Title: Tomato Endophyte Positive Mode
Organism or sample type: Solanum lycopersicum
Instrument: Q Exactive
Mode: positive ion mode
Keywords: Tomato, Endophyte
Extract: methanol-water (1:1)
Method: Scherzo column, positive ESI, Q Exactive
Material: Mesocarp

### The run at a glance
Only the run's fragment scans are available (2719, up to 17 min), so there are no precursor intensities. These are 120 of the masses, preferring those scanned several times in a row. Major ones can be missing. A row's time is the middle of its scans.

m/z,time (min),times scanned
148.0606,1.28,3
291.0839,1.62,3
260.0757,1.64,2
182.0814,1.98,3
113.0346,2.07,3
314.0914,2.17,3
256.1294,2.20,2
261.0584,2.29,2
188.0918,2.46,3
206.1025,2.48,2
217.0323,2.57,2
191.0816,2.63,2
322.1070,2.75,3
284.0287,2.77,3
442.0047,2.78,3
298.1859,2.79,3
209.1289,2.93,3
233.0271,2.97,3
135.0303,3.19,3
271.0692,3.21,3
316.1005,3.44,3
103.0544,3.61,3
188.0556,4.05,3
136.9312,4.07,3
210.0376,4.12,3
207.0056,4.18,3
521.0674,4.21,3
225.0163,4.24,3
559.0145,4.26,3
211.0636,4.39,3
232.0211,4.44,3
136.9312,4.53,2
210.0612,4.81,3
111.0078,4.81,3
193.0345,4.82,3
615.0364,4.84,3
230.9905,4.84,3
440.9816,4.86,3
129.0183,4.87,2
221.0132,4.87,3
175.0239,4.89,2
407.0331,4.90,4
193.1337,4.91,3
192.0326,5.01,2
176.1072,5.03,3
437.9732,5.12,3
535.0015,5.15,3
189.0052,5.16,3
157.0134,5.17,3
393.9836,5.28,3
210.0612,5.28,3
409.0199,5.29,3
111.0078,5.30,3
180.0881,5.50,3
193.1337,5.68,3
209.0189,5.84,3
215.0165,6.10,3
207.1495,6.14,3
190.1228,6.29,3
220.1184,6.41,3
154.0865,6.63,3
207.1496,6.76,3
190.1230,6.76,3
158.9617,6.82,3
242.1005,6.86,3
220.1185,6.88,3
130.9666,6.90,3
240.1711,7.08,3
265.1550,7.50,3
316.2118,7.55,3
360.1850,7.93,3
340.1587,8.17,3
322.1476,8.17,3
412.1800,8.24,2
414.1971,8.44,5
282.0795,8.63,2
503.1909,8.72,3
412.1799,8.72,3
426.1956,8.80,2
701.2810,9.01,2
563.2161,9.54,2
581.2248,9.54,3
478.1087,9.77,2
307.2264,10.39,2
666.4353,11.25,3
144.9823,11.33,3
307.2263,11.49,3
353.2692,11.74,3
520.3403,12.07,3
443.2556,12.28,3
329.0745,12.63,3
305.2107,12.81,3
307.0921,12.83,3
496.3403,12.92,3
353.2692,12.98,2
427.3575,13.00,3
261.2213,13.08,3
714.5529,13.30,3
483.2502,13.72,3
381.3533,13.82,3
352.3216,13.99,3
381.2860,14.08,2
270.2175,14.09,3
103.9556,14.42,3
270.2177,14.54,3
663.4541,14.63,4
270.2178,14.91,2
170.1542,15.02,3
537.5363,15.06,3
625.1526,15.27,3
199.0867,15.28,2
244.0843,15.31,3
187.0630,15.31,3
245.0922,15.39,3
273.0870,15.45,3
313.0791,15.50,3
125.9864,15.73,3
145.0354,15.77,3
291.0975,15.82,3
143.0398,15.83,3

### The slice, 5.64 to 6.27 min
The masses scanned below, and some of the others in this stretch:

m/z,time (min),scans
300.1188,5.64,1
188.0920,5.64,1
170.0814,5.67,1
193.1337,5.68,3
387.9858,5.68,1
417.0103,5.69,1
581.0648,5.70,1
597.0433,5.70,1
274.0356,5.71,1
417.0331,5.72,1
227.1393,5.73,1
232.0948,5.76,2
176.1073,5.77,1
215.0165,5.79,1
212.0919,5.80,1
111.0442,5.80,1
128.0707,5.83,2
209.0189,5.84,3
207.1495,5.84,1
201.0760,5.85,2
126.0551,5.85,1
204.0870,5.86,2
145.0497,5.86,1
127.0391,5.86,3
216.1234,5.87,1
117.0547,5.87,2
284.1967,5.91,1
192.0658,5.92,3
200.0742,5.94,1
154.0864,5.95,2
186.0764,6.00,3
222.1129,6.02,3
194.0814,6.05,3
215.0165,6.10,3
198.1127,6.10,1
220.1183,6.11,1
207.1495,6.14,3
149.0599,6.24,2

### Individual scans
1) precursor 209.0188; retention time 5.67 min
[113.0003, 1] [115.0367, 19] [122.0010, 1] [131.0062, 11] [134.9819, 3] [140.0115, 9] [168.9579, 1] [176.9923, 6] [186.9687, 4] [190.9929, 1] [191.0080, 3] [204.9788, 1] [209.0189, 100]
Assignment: Likely formula C4H11O6P ([M+Na]+, ion C4H11NaO6P+).
Peak assignments: m/z 209.0189 C4H11NaO6P+ precursor; m/z 191.0080 C4H9NaO5P+ loss of H2O; m/z 176.9923 C3H7NaO5P+ loss of CH4O; m/z 134.9819 CH5NaO4P+ loss of C3H6O2; m/z 115.0367 C3H8NaO3+ loss of CH3O3P
Possible structures for C4H11O6P [M+Na]+ (probability): 2,3-dihydroxypropyl methyl hydrogen phosphate, COP(=O)(O)OCC(O)CO (0.41); 1,3-dihydroxypropan-2-yl methyl hydrogen phosphate, COP(=O)(O)OC(CO)CO (0.26); none of these (0.33)

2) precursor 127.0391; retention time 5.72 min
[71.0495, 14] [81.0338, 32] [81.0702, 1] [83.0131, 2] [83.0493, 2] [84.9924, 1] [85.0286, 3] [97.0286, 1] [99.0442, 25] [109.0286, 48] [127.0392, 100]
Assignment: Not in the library, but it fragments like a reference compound (Cc1cc(O)c(C)o1) offset by +13.9793 = +O -H2. So [M+H]+ of C6H6O3. Reads as CH2 oxidized to a carbonyl. The scaffold is a hypothesis.
Peak assignments: m/z 127.0392 C6H7O3+ precursor; m/z 109.0286 C6H5O2+ loss of H2O; m/z 99.0442 C5H7O2+ loss of CO; m/z 85.0286 C4H5O2+ loss of C2H2O; m/z 84.9924 C3HO3+ loss of C3H6; m/z 83.0131 C4H3O2+ loss of C2H4O; m/z 81.0338 C5H5O+ loss of CH2O2; m/z 71.0495 C4H7O+ loss of C2O2

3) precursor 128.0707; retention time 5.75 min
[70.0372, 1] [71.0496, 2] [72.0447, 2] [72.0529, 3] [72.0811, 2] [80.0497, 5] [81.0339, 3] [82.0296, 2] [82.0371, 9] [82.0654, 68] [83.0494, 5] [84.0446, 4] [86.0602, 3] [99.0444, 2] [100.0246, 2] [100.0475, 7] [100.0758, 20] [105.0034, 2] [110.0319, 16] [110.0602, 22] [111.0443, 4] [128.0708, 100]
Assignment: Composition C6H10NO2+; not identified further.
Peak assignments: m/z 128.0708 C6H10NO2+ precursor; m/z 111.0443 C6H7O2+ loss of NH3; m/z 110.0602 C6H8NO+ loss of H2O; m/z 100.0758 C5H10NO+ loss of CO; m/z 86.0602 C4H8NO+ loss of C2H2O; m/z 84.0446 C4H6NO+ loss of C2H4O; m/z 83.0494 C5H7O+ loss of CH3NO; m/z 82.0654 C5H8N+ loss of CH2O2; m/z 80.0497 C5H6N+ loss of CH4O2

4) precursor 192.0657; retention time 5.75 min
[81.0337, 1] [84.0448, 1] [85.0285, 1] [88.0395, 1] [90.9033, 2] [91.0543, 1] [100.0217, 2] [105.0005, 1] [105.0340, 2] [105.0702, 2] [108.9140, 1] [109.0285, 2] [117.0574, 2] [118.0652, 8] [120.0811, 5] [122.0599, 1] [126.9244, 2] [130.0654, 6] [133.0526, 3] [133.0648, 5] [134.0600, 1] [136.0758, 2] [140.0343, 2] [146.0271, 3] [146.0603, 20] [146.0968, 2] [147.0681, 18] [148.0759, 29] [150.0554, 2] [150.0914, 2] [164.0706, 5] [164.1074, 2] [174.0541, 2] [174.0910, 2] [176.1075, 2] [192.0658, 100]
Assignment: Composition C10H10NO3+; not identified further.
Peak assignments: m/z 192.0658 C10H10NO3+ precursor; m/z 164.0706 C9H10NO2+ loss of CO; m/z 150.0554 C8H8NO2+ loss of C2H2O; m/z 148.0759 C9H10NO+ loss of CO2; m/z 147.0681 C9H9NO+•; m/z 146.0603 C9H8NO+ loss of CH2O2; m/z 140.0343 C6H6NO3+ loss of C4H4; m/z 136.0758 C8H10NO+ loss of C2O2; m/z 133.0648 C9H9O+ loss of CHNO2; m/z 133.0526 C8H7NO+•; m/z 130.0654 C9H8N+ loss of CH2O3; m/z 122.0599 C7H8NO+ loss of C3H2O2; m/z 120.0811 C8H10N+ loss of C2O3; m/z 118.0652 C8H8N+ loss of C2H2O3; m/z 109.0285 C6H5O2+ loss of C4H5NO; m/z 105.0702 C8H9+ loss of C2HNO3; m/z 105.0340 C7H5O+ loss of C3H5NO2; m/z 91.0543 C7H7+ loss of C3H3NO3; m/z 88.0395 C3H6NO2+ loss of C7H4O; m/z 84.0448 C4H6NO+ loss of C6H4O2; m/z 81.0337 C5H5O+ loss of C5H5NO2

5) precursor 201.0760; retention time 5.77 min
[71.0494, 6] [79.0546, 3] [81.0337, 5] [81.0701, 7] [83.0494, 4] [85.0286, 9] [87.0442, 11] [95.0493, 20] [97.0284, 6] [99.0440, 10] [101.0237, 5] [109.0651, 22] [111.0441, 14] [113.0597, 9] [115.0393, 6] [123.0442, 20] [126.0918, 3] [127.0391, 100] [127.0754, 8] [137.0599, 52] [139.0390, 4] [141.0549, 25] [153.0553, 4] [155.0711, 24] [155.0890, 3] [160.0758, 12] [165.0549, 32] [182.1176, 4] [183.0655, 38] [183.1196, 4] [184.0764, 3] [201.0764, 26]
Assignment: Composition C9H13O5+; not identified further.
Peak assignments: m/z 201.0764 C9H13O5+ precursor; m/z 183.0655 C9H11O4+ loss of H2O; m/z 165.0549 C9H9O3+ loss of 2 H2O; m/z 155.0711 C8H11O3+ loss of CH2O2; m/z 153.0553 C8H9O3+ loss of CH4O2; m/z 141.0549 C7H9O3+ loss of C2H4O2; m/z 137.0599 C8H9O2+ loss of CH2O2 + H2O; m/z 127.0754 C7H11O2+ loss of C2H2O3; m/z 127.0391 C6H7O3+ loss of C3H6O2; m/z 123.0442 C7H7O2+ loss of C2H6O3; m/z 115.0393 C5H7O3+ loss of C4H6O2; m/z 113.0597 C6H9O2+ loss of C3H4O3; m/z 111.0441 C6H7O2+ loss of C3H6O3; m/z 109.0651 C7H9O+ loss of C2H4O4; m/z 101.0237 C4H5O3+ loss of C5H8O2; m/z 99.0440 C5H7O2+ loss of C4H6O3; m/z 97.0284 C5H5O2+ loss of C4H8O3; m/z 95.0493 C6H7O+ loss of C3H6O4; m/z 87.0442 C4H7O2+ loss of C5H6O3; m/z 85.0286 C4H5O2+ loss of C5H8O3; m/z 81.0701 C6H9+ loss of C3H4O5; m/z 81.0337 C5H5O+ loss of C4H8O4; m/z 71.0494 C4H7O+ loss of C5H6O4

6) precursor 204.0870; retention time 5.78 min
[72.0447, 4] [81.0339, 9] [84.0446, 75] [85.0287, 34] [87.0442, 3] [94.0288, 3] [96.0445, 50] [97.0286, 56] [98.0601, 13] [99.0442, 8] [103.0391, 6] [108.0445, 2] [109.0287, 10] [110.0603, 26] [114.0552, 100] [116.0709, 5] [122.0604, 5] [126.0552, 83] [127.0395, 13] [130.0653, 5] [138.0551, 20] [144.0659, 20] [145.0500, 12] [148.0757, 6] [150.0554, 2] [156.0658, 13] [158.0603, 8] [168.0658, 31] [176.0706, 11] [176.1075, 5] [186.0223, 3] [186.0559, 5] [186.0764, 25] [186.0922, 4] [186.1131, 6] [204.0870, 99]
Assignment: Composition C8H14NO5+; not identified further. Likely class: Organooxygen compounds.
Peak assignments: m/z 204.0870 C8H14NO5+ precursor; m/z 186.0764 C8H12NO4+ loss of H2O; m/z 168.0658 C8H10NO3+ loss of 2 H2O; m/z 156.0658 C7H10NO3+ loss of CH4O2; m/z 145.0500 C6H9O4+ loss of C2H5NO; m/z 144.0659 C6H10NO3+ loss of C2H4O2; m/z 138.0551 C7H8NO2+; m/z 127.0395 C6H7O3+ loss of C2H7NO2; m/z 126.0552 C6H8NO2+ loss of C2H6O3; m/z 122.0604 C7H8NO+; m/z 116.0709 C5H10NO2+ loss of C3H4O3; m/z 114.0552 C5H8NO2+ loss of C3H6O3; m/z 110.0603 C6H8NO+ loss of C2H6O4; m/z 109.0287 C6H5O2+; m/z 103.0391 C4H7O3+ loss of C4H7NO2; m/z 99.0442 C5H7O2+ loss of C3H7NO3; m/z 98.0601 C5H8NO+ loss of C3H6O4; m/z 97.0286 C5H5O2+ loss of C3H9NO3; m/z 96.0445 C5H6NO+ loss of C3H8O4; m/z 85.0287 C4H5O2+ loss of C4H9NO3; m/z 84.0446 C4H6NO+ loss of C4H8O4; m/z 81.0339 C5H5O+ loss of C3H9NO4; m/z 72.0447 C3H6NO+ loss of C5H8O4

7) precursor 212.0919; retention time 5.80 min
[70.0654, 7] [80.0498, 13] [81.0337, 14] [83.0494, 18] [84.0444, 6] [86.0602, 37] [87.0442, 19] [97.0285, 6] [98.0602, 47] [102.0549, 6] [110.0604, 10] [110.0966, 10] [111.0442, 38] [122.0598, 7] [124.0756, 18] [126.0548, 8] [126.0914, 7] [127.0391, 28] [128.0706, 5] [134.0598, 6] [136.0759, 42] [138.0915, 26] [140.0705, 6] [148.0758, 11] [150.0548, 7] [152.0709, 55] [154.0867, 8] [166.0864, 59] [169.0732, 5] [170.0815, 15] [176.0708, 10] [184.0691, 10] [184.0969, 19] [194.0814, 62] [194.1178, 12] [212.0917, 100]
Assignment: Composition C10H14NO4+; not identified further.
Peak assignments: m/z 212.0917 C10H14NO4+ precursor; m/z 194.0814 C10H12NO3+ loss of H2O; m/z 184.0969 C9H14NO3+ loss of CO; m/z 176.0708 C10H10NO2+ loss of 2 H2O; m/z 170.0815 C8H12NO3+ loss of C2H2O; m/z 166.0864 C9H12NO2+ loss of CH2O2; m/z 154.0867 C8H12NO2+ loss of C2H2O2; m/z 152.0709 C8H10NO2+ loss of C2H4O2; m/z 150.0548 C8H8NO2+ loss of C2H6O2; m/z 148.0758 C9H10NO+ loss of CH2O2 + H2O; m/z 140.0705 C7H10NO2+ loss of C3H4O2; m/z 138.0915 C8H12NO+ loss of C2H2O3; m/z 136.0759 C8H10NO+ loss of C2H4O3; m/z 134.0598 C8H8NO+ loss of C2H6O3; m/z 128.0706 C6H10NO2+ loss of C4H4O2; m/z 127.0391 C6H7O3+ loss of C4H7NO; m/z 126.0914 C7H12NO+ loss of C3H2O3; m/z 126.0548 C6H8NO2+ loss of C4H6O2; m/z 124.0756 C7H10NO+ loss of C3H4O3; m/z 122.0598 C7H8NO+ loss of C3H6O3; m/z 111.0442 C6H7O2+ loss of C4H7NO2; m/z 110.0966 C7H12N+ loss of C3H2O4; m/z 110.0604 C6H8NO+ loss of C4H6O3; m/z 102.0549 C4H8NO2+ loss of C6H6O2; m/z 98.0602 C5H8NO+ loss of C5H6O3; m/z 97.0285 C5H5O2+ loss of C5H9NO2; m/z 87.0442 C4H7O2+ loss of C6H7NO2; m/z 86.0602 C4H8NO+ loss of C6H6O3; m/z 84.0444 C4H6NO+ loss of C6H8O3; m/z 83.0494 C5H7O+ loss of C5H7NO3; m/z 81.0337 C5H5O+ loss of C5H9NO3; m/z 80.0498 C5H6N+ loss of C5H8O4; m/z 70.0654 C4H8N+ loss of C6H6O4

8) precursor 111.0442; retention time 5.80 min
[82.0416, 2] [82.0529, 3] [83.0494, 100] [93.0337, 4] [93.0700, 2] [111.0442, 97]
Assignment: Composition C6H7O2+; not identified further.
Peak assignments: m/z 111.0442 C6H7O2+ precursor; m/z 83.0494 C5H7O+ loss of CO

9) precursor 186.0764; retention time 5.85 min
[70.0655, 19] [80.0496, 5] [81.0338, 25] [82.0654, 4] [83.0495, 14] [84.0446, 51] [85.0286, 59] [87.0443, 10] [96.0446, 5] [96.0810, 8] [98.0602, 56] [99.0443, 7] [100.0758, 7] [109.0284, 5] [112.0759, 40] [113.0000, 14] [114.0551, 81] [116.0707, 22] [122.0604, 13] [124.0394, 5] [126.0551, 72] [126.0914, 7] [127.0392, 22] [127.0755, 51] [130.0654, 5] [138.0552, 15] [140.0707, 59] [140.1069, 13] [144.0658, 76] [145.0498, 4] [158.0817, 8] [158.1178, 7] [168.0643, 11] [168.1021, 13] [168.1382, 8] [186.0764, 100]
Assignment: Composition C8H12NO4+; not identified further.
Peak assignments: m/z 186.0764 C8H12NO4+ precursor; m/z 158.0817 C7H12NO3+ loss of CO; m/z 145.0498 C6H9O4+ loss of C2H3N; m/z 144.0658 C6H10NO3+ loss of C2H2O; m/z 140.0707 C7H10NO2+ loss of CH2O2; m/z 138.0552 C7H8NO2+ loss of CH4O2; m/z 127.0755 C7H11O2+ loss of CHNO2; m/z 127.0392 C6H7O3+ loss of C2H5NO; m/z 126.0551 C6H8NO2+ loss of C2H4O2; m/z 124.0394 C6H6NO2+ loss of C2H6O2; m/z 122.0604 C7H8NO+ loss of CH2O2 + H2O; m/z 116.0707 C5H10NO2+ loss of C3H2O2; m/z 114.0551 C5H8NO2+ loss of C3H4O2; m/z 112.0759 C6H10NO+ loss of C2H2O3; m/z 109.0284 C6H5O2+ loss of C2H7NO2; m/z 100.0758 C5H10NO+ loss of C3H2O3; m/z 99.0443 C5H7O2+ loss of C3H5NO2; m/z 98.0602 C5H8NO+ loss of C3H4O3; m/z 96.0810 C6H10N+ loss of C2H2O4; m/z 96.0446 C5H6NO+ loss of C3H6O3; m/z 87.0443 C4H7O2+ loss of C4H5NO2; m/z 85.0286 C4H5O2+ loss of C4H7NO2; m/z 84.0446 C4H6NO+ loss of C4H6O3; m/z 83.0495 C5H7O+ loss of C3H5NO3; m/z 82.0654 C5H8N+ loss of C3H4O4; m/z 81.0338 C5H5O+ loss of C3H7NO3; m/z 80.0496 C5H6N+ loss of C3H6O4; m/z 70.0655 C4H8N+ loss of C4H4O4

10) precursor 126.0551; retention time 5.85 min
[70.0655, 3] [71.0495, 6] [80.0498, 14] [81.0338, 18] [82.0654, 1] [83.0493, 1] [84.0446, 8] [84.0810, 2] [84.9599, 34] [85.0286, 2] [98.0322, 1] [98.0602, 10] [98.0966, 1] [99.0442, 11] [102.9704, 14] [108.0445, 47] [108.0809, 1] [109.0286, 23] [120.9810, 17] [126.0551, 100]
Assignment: Likely formula C6H7NO2 ([M+H]+, ion C6H8NO2+). Likely class: Phenols.
Peak assignments: m/z 126.0551 C6H8NO2+ precursor; m/z 109.0286 C6H5O2+ loss of NH3; m/z 108.0445 C6H6NO+ loss of H2O; m/z 99.0442 C5H7O2+ loss of HCN; m/z 98.0602 C5H8NO+ loss of CO; m/z 85.0286 C4H5O2+ loss of C2H3N; m/z 84.0446 C4H6NO+ loss of C2H2O; m/z 81.0338 C5H5O+ loss of CH3NO; m/z 80.0498 C5H6N+ loss of CH2O2; m/z 71.0495 C4H7O+ loss of C2HNO; m/z 70.0655 C4H8N+ loss of C2O2
Possible structures for C6H7NO2 [M+H]+ (probability): 4-aminobenzene-1,3-diol, Nc1ccc(O)cc1O (0.07); 4-Aminocatechol, Nc1ccc(O)c(O)c1 (0.07); 3-aminobenzene-1,2-diol, Nc1cccc(O)c1O (0.07); 2-aminobenzene-1,3-diol, Nc1c(O)cccc1O (0.05); aminohydroquinone, Nc1cc(O)ccc1O (0.04); none of these (0.70)

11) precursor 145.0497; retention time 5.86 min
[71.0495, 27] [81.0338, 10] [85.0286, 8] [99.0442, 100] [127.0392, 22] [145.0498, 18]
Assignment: Composition C6H9O4+; not identified further.
Peak assignments: m/z 145.0498 C6H9O4+ precursor; m/z 127.0392 C6H7O3+ loss of H2O; m/z 99.0442 C5H7O2+ loss of CH2O2; m/z 85.0286 C4H5O2+ loss of C2H4O2; m/z 81.0338 C5H5O+ loss of CH2O2 + H2O; m/z 71.0495 C4H7O+ loss of C2H2O3

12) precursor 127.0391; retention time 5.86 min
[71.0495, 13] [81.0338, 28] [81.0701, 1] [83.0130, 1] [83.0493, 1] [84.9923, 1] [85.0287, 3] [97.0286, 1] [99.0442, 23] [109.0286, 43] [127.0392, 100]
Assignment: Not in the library, but it fragments like a known compound (Cc1cc(O)c(C)o1) offset by +13.9793 = +O -H2. Likely C6H6O3, observed as [M+H]+. Most simply CH2 oxidized to a carbonyl, position undetermined. The formula is firmer than the structure.
Peak assignments: m/z 127.0392 C6H7O3+ precursor; m/z 109.0286 C6H5O2+ loss of H2O; m/z 99.0442 C5H7O2+ loss of CO; m/z 85.0287 C4H5O2+ loss of C2H2O; m/z 84.9923 C3HO3+ loss of C3H6; m/z 83.0130 C4H3O2+ loss of C2H4O; m/z 81.0338 C5H5O+ loss of CH2O2; m/z 71.0495 C4H7O+ loss of C2O2

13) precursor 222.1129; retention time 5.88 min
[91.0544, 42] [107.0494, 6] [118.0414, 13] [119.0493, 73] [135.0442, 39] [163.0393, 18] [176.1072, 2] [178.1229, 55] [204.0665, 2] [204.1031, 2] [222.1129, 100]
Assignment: Composition C12H16NO3+; not identified further.
Peak assignments: m/z 222.1129 C12H16NO3+ precursor; m/z 178.1229 C11H16NO+ loss of CO2; m/z 163.0393 C9H7O3+ loss of C3H9N; m/z 135.0442 C8H7O2+ loss of C4H9NO; m/z 119.0493 C8H7O+ loss of C4H9NO2; m/z 118.0414 C8H6O+•; m/z 107.0494 C7H7O+ loss of C5H9NO2; m/z 91.0544 C7H7+ loss of C5H9NO3

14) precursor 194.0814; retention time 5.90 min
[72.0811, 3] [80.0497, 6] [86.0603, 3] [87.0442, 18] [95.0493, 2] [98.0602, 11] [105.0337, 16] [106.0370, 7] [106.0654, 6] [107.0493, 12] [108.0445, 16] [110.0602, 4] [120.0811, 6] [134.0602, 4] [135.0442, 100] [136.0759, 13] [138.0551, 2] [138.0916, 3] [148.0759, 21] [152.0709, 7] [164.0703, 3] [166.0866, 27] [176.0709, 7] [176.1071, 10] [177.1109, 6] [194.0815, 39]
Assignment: Composition C10H12NO3+; not identified further.
Peak assignments: m/z 194.0815 C10H12NO3+ precursor; m/z 176.0709 C10H10NO2+ loss of H2O; m/z 166.0866 C9H12NO2+ loss of CO; m/z 152.0709 C8H10NO2+ loss of C2H2O; m/z 148.0759 C9H10NO+ loss of CH2O2; m/z 136.0759 C8H10NO+ loss of C2H2O2; m/z 135.0442 C8H7O2+ loss of C2H5NO; m/z 134.0602 C8H8NO+ loss of C2H4O2; m/z 120.0811 C8H10N+ loss of C2H2O3; m/z 108.0445 C6H6NO+ loss of C4H6O2; m/z 107.0493 C7H7O+ loss of C3H5NO2; m/z 106.0654 C7H8N+ loss of C3H4O3; m/z 105.0337 C7H5O+ loss of C3H7NO2; m/z 98.0602 C5H8NO+ loss of C5H4O2; m/z 87.0442 C4H7O2+ loss of C6H5NO; m/z 80.0497 C5H6N+ loss of C5H6O3

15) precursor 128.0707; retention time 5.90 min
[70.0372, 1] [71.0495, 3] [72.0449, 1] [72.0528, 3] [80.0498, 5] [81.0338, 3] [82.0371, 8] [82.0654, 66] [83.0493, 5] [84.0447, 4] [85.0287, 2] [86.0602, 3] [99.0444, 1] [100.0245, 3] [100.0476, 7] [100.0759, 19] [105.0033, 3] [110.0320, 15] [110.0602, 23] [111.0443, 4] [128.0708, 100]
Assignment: Composition C6H10NO2+; not identified further.
Peak assignments: m/z 128.0708 C6H10NO2+ precursor; m/z 111.0443 C6H7O2+ loss of NH3; m/z 110.0602 C6H8NO+ loss of H2O; m/z 100.0759 C5H10NO+ loss of CO; m/z 86.0602 C4H8NO+ loss of C2H2O; m/z 84.0447 C4H6NO+ loss of C2H4O; m/z 83.0493 C5H7O+ loss of CH3NO; m/z 82.0654 C5H8N+ loss of CH2O2; m/z 80.0498 C5H6N+ loss of CH4O2

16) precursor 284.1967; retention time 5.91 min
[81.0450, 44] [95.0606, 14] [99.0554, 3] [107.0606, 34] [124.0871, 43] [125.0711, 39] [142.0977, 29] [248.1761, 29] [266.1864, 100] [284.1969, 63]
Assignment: Likely formula C14H25N3O3 ([M+H]+, ion C14H26N3O3+).
Peak assignments: m/z 284.1969 C14H26N3O3+ precursor; m/z 266.1864 C14H24N3O2+ loss of H2O; m/z 248.1761 C14H22N3O+ loss of 2 H2O; m/z 142.0977 C6H12N3O+ loss of C8H14O2; m/z 125.0711 C6H9N2O+ loss of C8H17NO2; m/z 124.0871 C6H10N3+ loss of C8H16O3; m/z 107.0606 C6H7N2+ loss of C8H19NO3; m/z 95.0606 C5H7N2+ loss of C9H19NO3; m/z 81.0450 C4H5N2+
Possible structures for C14H25N3O3 [M+H]+ (probability): CCCCCC(O)CC(=O)NC(CO)Cc1cnc[nH]1 (in silico) (0.07); CCC(O)CCCCC(=O)NC(CO)Cc1cnc[nH]1 (in silico) (0.03); O=C(CCCCCCCO)NC(CO)Cc1cnc[nH]1 (in silico) (0.03); none of these (0.87)

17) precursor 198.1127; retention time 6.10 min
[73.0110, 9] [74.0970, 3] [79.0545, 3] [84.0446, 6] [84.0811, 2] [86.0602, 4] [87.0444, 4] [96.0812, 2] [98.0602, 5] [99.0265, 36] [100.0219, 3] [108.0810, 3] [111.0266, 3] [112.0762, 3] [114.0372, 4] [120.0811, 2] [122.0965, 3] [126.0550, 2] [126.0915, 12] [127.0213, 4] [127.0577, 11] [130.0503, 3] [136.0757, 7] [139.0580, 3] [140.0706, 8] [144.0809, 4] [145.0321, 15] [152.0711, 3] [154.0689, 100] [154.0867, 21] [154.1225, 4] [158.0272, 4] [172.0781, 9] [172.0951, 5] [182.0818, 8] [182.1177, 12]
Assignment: Tentative composition C10H16NO3+. Some main peaks are unassigned, so the spectrum may be mixed.

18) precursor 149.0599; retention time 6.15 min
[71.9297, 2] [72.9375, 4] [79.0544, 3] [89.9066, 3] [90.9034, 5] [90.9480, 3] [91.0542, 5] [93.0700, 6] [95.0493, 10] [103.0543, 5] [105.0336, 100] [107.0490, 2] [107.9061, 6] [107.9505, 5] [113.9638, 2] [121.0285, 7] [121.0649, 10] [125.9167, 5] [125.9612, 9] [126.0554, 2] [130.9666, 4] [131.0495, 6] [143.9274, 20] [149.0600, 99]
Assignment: Likely formula C9H8O2 ([M+H]+, ion C9H9O2+).
Peak assignments: m/z 149.0600 C9H9O2+ precursor; m/z 131.0495 C9H7O+ loss of H2O; m/z 121.0649 C8H9O+ loss of CO; m/z 121.0285 C7H5O2+ loss of C2H4; m/z 105.0336 C7H5O+ loss of C2H4O; m/z 103.0543 C8H7+ loss of CH2O2; m/z 95.0493 C6H7O+ loss of C3H2O; m/z 93.0700 C7H9+ loss of C2O2; m/z 91.0542 C7H7+ loss of C2H2O2
Possible structures for C9H8O2 [M+H]+ (probability): Sistopyrone, C=C=CCc1ccoc(=O)c1 (0.06); Vinyl benzoate, C=COC(=O)c1ccccc1 (0.05); none of these (0.89)

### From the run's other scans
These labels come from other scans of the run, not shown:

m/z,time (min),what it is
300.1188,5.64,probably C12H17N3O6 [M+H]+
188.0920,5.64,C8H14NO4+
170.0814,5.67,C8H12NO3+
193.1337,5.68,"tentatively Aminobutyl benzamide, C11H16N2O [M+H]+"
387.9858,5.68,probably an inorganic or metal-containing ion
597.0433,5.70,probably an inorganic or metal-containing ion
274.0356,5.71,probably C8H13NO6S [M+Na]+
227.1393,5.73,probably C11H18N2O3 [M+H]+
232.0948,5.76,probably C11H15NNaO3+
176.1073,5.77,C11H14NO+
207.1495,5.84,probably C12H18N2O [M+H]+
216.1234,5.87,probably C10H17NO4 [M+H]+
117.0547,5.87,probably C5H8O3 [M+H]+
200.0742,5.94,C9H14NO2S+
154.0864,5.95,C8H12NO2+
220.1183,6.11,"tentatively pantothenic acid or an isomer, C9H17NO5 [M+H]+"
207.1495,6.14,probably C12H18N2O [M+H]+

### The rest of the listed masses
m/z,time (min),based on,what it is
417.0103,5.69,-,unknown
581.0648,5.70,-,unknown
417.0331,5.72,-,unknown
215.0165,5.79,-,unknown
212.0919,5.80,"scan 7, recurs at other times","C10H14NO4+ (perhaps background, or a peak's tail)"
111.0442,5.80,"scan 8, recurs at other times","C6H7O2+ (perhaps background, or a peak's tail)"
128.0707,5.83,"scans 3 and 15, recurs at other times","C6H10NO2+ (perhaps background, or a peak's tail)"
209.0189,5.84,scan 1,probably C4H11O6P [M+Na]+
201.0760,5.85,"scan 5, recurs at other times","C9H13O5+ (perhaps background, or a peak's tail)"
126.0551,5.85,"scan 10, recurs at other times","probably C6H7NO2 [M+H]+ (perhaps background, or a peak's tail)"
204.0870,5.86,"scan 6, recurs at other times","C8H14NO5+ (perhaps background, or a peak's tail)"
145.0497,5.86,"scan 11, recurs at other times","C6H9O4+ (perhaps background, or a peak's tail)"
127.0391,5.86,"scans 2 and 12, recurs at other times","probably C6H6O3 [M+H]+ (perhaps background, or a peak's tail)"
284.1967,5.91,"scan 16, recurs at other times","probably C14H25N3O3 [M+H]+ (perhaps background, or a peak's tail)"
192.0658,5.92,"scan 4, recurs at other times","C10H10NO3+ (perhaps background, or a peak's tail)"
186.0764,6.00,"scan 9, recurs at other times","C8H12NO4+ (perhaps background, or a peak's tail)"
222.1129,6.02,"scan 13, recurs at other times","C12H16NO3+ (perhaps background, or a peak's tail)"
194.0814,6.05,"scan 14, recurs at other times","C10H12NO3+ (perhaps background, or a peak's tail)"
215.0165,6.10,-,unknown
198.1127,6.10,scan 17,tentatively C10H16NO3+ (the spectrum may be mixed)
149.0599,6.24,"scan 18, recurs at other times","probably C9H8O2 [M+H]+ (perhaps background, or a peak's tail)"